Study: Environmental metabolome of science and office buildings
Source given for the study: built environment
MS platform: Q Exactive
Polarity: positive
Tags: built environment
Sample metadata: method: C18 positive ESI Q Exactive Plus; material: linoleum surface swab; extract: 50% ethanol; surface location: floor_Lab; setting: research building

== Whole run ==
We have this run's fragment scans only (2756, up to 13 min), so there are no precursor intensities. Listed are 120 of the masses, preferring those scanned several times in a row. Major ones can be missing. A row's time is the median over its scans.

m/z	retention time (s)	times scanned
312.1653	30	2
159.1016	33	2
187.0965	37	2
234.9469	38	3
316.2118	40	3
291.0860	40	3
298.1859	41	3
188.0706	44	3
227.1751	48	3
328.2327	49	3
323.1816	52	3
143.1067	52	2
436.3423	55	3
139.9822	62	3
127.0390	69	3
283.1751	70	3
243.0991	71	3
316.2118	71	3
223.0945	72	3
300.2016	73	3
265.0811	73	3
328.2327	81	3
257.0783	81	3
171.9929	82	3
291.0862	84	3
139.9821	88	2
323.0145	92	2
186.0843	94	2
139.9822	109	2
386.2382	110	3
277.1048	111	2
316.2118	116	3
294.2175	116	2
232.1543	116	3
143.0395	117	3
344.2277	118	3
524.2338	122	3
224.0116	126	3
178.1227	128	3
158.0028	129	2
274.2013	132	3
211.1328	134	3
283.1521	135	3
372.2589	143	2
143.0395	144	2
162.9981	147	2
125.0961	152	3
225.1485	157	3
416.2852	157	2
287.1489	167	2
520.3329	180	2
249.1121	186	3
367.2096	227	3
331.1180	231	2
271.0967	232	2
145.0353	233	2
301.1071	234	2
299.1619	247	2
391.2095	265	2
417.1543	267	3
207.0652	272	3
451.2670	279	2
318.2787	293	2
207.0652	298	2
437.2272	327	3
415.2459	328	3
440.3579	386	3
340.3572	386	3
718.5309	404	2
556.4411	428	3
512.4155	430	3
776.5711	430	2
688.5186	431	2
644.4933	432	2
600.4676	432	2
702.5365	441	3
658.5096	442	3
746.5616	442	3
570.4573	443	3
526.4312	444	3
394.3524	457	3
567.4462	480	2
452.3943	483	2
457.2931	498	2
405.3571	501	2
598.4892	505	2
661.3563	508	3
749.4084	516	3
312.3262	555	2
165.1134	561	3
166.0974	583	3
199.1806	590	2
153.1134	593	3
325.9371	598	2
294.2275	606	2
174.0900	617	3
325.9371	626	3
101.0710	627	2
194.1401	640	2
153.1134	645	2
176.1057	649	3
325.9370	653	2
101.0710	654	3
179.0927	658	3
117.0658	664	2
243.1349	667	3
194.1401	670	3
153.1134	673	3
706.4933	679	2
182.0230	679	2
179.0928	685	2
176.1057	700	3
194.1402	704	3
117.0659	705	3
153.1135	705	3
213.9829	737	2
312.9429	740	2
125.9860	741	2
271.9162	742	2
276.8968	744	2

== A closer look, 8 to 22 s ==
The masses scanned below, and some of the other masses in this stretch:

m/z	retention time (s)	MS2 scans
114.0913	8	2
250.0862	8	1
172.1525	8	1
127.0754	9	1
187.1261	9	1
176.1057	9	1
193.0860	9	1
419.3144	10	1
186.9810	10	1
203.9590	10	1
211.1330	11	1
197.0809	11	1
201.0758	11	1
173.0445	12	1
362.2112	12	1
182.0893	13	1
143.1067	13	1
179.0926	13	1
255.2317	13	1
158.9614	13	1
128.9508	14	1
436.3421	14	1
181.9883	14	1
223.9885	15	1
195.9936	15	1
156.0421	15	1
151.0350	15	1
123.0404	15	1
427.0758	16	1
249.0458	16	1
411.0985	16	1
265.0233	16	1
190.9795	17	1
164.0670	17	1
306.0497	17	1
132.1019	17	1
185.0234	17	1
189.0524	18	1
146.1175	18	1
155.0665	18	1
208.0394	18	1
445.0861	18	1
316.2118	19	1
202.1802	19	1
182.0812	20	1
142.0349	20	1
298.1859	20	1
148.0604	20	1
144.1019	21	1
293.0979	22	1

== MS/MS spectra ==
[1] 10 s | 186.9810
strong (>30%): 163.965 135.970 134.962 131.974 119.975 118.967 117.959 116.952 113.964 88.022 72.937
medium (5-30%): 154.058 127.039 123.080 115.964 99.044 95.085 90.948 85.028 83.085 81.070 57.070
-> Likely inorganic or metal-containing ion. This scan alone may not settle the call. (p = 0.78)

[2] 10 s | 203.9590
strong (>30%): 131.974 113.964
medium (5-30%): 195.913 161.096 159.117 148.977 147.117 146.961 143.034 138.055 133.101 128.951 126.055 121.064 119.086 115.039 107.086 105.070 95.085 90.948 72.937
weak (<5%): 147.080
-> Likely iron adduct ion: FeC4H6NO5+. (p = 0.82)

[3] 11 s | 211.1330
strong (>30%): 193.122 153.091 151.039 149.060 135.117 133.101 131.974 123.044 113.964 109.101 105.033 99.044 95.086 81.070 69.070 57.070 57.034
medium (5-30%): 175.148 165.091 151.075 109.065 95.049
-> Ion C12H19O3+, likely [M+H]+ of C12H18O3; structure open. (p = 0.98).
Fragment ions:
  193.122: C12H17O2+ loss of H2O
  165.091: C10H13O2+ loss of C2H6O
  153.091: C9H13O2+ loss of C3H6O
  151.075: C9H11O2+ loss of C3H8O
  149.060: C9H9O2+
  135.117: C10H15+ loss of C2H4O3
  133.101: C10H13+ loss of C2H6O3
  123.044: C7H7O2+ loss of C5H12O
  109.101: C8H13+
  109.065: C7H9O+
  105.033: C7H5O+
  99.044: C5H7O2+
  95.086: C7H11+
  95.049: C6H7O+
  81.070: C6H9+
  69.070: C5H9+
  57.070: C4H9+
  57.034: C3H5O+

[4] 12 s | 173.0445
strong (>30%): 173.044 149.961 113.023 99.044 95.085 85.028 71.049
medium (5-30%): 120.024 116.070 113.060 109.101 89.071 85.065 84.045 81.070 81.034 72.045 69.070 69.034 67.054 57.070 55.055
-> Best ion formula, uncertain: C7H9O5+. (p = 0.87).
Fragment ions:
  173.044: C7H9O5+ precursor
  113.023: C5H5O3+ loss of C2H4O2
  99.044: C5H7O2+ loss of C2H2O3
  85.065: C5H9O+ loss of C2O4
  85.028: C4H5O2+ loss of C3H4O3
  81.034: C5H5O+ loss of C2H4O4
  71.049: C4H7O+
  69.034: C4H5O+
  67.054: C5H7+
  57.070: C4H9+
  55.055: C4H7+

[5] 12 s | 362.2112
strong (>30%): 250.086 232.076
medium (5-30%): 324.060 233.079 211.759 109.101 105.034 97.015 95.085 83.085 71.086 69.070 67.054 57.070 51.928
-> Likely Octocrylene, CCCCC(CC)COC(=O)C(C#N)=C(c1ccccc1)c1ccccc1 (C24H27NO2, [M+H]+). (p = 0.78). Likely class: Benzene and substituted derivatives.
Ranked candidates for C24H27NO2 [M+H]+:
  0.78 Octocrylene, CCCCC(CC)COC(=O)C(C#N)=C(c1ccccc1)c1ccccc1
  0.22 not listed
Fragment ions:
  250.086: C16H12NO2+
  232.076: C16H10NO+
  109.101: C8H13+
  105.034: C7H5O+
  95.085: C7H11+
  83.085: C6H11+
  71.086: C5H11+
  69.070: C5H9+
  67.054: C5H7+
  57.070: C4H9+

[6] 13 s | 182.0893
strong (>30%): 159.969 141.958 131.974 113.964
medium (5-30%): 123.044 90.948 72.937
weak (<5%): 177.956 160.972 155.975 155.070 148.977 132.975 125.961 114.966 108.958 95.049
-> Best ion formula, uncertain: C10H13O3+. The selected precursor is its M+1 isotope peak.

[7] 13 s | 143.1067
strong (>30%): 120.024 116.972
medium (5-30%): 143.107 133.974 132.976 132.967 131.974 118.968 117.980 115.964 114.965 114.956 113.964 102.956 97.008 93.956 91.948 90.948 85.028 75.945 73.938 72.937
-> Ion C8H15O2+, likely [M+H]+ of C8H14O2; structure open. Much of the strong signal is not assigned to this ion.

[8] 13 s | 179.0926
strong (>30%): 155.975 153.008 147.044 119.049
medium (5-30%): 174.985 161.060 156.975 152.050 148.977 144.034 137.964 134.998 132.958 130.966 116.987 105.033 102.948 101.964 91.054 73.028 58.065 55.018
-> Best ion formula, uncertain: C8H11N4O+. This scan alone may not settle the call. Much of the strong signal is not assigned to this ion.

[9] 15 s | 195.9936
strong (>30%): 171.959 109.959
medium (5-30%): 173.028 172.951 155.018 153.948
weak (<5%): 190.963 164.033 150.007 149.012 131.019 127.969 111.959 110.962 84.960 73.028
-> Likely iron adduct ion: FeC6H8N2O2+. This scan alone may not settle the call. (p = 0.92)

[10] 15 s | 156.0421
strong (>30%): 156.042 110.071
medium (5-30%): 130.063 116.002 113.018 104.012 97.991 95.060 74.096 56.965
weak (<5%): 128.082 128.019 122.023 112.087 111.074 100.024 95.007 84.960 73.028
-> Best ion formula, uncertain: C5H11KNO2+. Another ion of the same compound would help confirm this. Much of the strong signal is not assigned to this ion.

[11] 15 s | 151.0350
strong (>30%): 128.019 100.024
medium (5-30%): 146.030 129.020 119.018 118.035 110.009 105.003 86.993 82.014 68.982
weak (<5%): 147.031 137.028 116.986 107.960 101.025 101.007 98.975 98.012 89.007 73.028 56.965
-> Likely magnesium adduct ion: MgC5H7N2O2+. (p = 0.79)

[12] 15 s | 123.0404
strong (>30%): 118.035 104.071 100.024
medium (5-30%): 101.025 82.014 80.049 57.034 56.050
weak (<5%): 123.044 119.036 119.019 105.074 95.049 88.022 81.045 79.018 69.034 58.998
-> Likely magnesium adduct ion: MgC4H7N2O+. This scan alone may not settle the call. (p = 0.90)

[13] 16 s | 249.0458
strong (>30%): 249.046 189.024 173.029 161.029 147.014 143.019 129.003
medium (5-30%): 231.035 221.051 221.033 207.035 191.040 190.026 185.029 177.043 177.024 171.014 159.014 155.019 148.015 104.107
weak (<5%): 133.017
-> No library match. No confident formula. Losses from the precursor: CO to 221.051, C2H2O to 207.035, C2H4O2 to 189.024.

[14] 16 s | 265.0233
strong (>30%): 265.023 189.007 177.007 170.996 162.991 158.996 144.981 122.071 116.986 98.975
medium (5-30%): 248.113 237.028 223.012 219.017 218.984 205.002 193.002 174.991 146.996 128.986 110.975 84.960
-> Likely calcium adduct ion: CaC7H13O8+. (p = 0.97)

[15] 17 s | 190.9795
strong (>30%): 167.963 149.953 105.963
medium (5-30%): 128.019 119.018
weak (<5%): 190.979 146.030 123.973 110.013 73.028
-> Likely inorganic or metal-containing ion. (p = 0.80)

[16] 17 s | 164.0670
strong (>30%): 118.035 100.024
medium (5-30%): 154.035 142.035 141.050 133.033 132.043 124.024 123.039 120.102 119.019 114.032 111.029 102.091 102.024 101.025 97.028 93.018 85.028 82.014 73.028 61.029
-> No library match. No confident formula. Low-mass fragments fit 97.028 C5H5O2+, 85.028 C4H5O2+, 73.028 C3H5O2+, 61.029 C2H5O2+.

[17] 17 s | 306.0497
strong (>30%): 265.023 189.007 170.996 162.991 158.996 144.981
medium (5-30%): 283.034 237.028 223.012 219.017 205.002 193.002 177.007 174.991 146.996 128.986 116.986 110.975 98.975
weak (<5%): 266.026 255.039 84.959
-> Likely metal adduct ion. (p = 0.81)

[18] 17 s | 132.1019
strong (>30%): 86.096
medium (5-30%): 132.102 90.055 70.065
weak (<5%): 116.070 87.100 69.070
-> Tentatively Leucine, CC(C)CC(N)C(=O)O or a related isomer (C6H13NO2, [M+H]+). (p = 0.55). Likely class: Carboxylic acids and derivatives.
Fragment ions:
  132.102: C6H14NO2+ precursor
  116.070: C5H10NO2+ loss of CH4
  90.055: C3H8NO2+ loss of C3H6
  86.096: C5H12N+ loss of CH2O2
  70.065: C4H8N+ loss of C2H6O2

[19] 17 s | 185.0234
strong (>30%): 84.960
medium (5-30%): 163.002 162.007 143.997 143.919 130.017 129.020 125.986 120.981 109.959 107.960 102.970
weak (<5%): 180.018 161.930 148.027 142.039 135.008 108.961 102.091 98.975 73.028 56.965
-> Likely calcium adduct ion: CaC5H9N2O3+. (p = 0.72)

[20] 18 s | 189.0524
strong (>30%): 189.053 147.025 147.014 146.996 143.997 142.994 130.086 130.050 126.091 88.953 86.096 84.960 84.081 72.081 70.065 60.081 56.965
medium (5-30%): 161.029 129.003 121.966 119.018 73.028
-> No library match. No confident formula. Low-mass fragments fit 130.050 C5H8NO3+, 84.081 C5H10N+, 73.028 C3H5O2+, 72.081 C4H10N+, 70.065 C4H8N+, 60.081 C3H10N+. Possible markers: 84.081 (lysine or pipecolate immonium), 70.065 (proline immonium).

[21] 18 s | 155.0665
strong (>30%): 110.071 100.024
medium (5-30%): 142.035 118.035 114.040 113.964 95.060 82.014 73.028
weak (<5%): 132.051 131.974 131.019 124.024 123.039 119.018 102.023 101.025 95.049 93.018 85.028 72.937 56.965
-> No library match. No confident formula. Low-mass fragments fit 73.028 C3H5O2+.

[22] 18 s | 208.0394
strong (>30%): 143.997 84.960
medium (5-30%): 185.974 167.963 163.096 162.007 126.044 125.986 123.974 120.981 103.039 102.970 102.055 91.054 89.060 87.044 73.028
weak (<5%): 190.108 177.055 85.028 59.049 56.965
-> Likely inorganic or metal-containing ion. (p = 0.80)

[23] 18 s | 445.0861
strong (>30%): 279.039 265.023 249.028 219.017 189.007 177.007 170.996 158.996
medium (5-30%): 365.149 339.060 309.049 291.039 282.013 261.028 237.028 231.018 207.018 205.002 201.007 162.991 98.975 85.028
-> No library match. No confident formula. Losses from the precursor: C6H12O6 to 265.023. Low-mass fragments fit 85.028 C4H5O2+.

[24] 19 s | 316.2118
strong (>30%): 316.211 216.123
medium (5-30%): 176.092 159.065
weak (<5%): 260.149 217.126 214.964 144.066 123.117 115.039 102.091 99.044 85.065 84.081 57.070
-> [M+H]+ of C16H29NO5; best candidate, uncertain: COC(=O)CCC(=O)OCCN1C(C)(C)CC(O)CC1(C)C. (p = 0.66).
Ranked candidates for C16H29NO5 [M+H]+:
  0.66 COC(=O)CCC(=O)OCCN1C(C)(C)CC(O)CC1(C)C
  0.06 C=C(CC(=O)OC)OOCCN1C(C)(C)CC(O)CC1(C)C
  0.03 COC(=O)CCC(=O)OCCN1C(C)(C)CCC(O)C1(C)C
  0.25 not listed
Fragment ions:
  316.211: C16H30NO5+ precursor
  216.123: C10H18NO4+
  176.092: C7H14NO4+
  159.065: C7H11O4+
  123.117: C9H15+
  115.039: C5H7O3+
  102.091: C5H12NO+
  85.065: C5H9O+

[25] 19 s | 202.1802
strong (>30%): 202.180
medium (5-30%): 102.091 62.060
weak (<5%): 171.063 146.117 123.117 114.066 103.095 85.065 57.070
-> Likely 4-Hydroxy-1-(2-hydroxyethyl)-2,2,6,6-tetramethylpiperidine, CC1(C)CC(O)CC(C)(C)N1CCO (C11H23NO2, [M+H]+). (p = 0.78).
Ranked candidates for C11H23NO2 [M+H]+:
  0.78 4-Hydroxy-1-(2-hydroxyethyl)-2,2,6,6-tetramethylpiperidine, CC1(C)CC(O)CC(C)(C)N1CCO
  0.04 1-(2-hydroxyethyl)-2,2,5,6-tetramethylpiperidin-4-ol, CC1C(O)CC(C)(C)N(CCO)C1C
  0.04 1-(2-hydroxyethyl)-2,2,5,5-tetramethylpiperidin-4-ol, CC1(C)CN(CCO)C(C)(C)CC1O
  0.14 not listed
Fragment ions:
  202.180: C11H24NO2+ precursor
  146.117: C7H16NO2+ loss of C4H8
  123.117: C9H15+
  102.091: C5H12NO+
  85.065: C5H9O+
  62.060: C2H8NO+

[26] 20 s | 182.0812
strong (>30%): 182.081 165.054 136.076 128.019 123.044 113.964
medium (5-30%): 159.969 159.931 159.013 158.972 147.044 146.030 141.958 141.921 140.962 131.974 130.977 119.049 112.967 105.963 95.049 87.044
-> Likely Tyrosine, NC(Cc1ccc(O)cc1)C(=O)O (C9H11NO3, [M+H]+). (p = 0.75).
Ranked candidates for C9H11NO3 [M+H]+:
  0.75 Tyrosine, NC(Cc1ccc(O)cc1)C(=O)O
  0.25 not listed
Fragment ions:
  182.081: C9H12NO3+ precursor
  165.054: C9H9O3+ loss of NH3
  147.044: C9H7O2+ loss of H2O + NH3
  136.076: C8H10NO+ tyrosine immonium
  123.044: C7H7O2+ loss of C2H5NO
  119.049: C8H7O+ loss of CH5NO2
  95.049: C6H7O+ loss of C3H5NO2
  87.044: C4H7O2+ loss of C5H5NO

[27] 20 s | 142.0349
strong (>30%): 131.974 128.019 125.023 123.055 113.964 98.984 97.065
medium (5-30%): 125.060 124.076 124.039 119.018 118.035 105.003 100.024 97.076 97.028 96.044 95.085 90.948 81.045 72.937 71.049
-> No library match. No confident formula. Losses from the precursor: C2H2O to 100.024.

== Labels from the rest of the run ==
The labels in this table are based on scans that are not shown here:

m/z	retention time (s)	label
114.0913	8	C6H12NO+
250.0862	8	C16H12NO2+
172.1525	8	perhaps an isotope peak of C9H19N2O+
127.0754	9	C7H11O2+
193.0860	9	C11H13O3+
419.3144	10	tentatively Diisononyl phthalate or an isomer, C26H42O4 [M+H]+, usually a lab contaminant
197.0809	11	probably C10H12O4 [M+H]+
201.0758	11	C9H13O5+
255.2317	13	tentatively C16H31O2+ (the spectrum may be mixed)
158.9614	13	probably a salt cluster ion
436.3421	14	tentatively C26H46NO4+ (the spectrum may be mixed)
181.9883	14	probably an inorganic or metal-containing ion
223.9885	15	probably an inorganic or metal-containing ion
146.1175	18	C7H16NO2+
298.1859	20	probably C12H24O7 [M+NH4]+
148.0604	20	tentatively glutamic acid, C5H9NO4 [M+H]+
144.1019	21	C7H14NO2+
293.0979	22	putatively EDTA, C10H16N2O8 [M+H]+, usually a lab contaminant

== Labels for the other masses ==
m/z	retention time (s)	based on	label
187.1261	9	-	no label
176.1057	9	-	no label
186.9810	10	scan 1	probably an inorganic or metal-containing ion
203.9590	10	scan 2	probably an iron adduct ion
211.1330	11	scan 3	probably C12H18O3 [M+H]+
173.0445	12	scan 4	tentatively C7H9O5+
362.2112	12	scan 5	likely Octocrylene, C24H27NO2 [M+H]+, usually a lab contaminant
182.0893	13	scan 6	perhaps an isotope peak of C10H13O3+
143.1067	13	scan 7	probably C8H14O2 [M+H]+ (the spectrum may be mixed)
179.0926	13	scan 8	tentatively C8H11N4O+ (the spectrum may be mixed)
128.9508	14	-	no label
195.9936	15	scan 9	probably an iron adduct ion
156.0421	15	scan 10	tentatively C5H11KNO2+ (the spectrum may be mixed)
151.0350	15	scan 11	probably a magnesium adduct ion
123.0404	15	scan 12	probably a magnesium adduct ion
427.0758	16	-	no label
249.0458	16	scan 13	no label
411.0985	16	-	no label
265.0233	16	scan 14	probably a calcium adduct ion
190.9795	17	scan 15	probably an inorganic or metal-containing ion
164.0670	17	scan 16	no label
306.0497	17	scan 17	probably a metal adduct ion
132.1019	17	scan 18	tentatively Leucine or an isomer, C6H13NO2 [M+H]+
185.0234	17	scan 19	probably a calcium adduct ion
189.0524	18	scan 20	no label
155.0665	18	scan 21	no label
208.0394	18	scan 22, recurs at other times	probably an inorganic or metal-containing ion (perhaps background, or a peak's tail)
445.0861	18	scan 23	no label
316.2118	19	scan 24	tentatively COC(=O)CCC(=O)OCCN1C(C)(C)CC(O)CC1(C)C, C16H29NO5 [M+H]+, usually a lab contaminant
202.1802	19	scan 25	likely 4-Hydroxy-1-(2-hydroxyethyl)-2,2,6,6-tetramethylpiperidine, C11H23NO2 [M+H]+, usually a lab contaminant
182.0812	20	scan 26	likely Tyrosine, C9H11NO3 [M+H]+
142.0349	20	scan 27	no label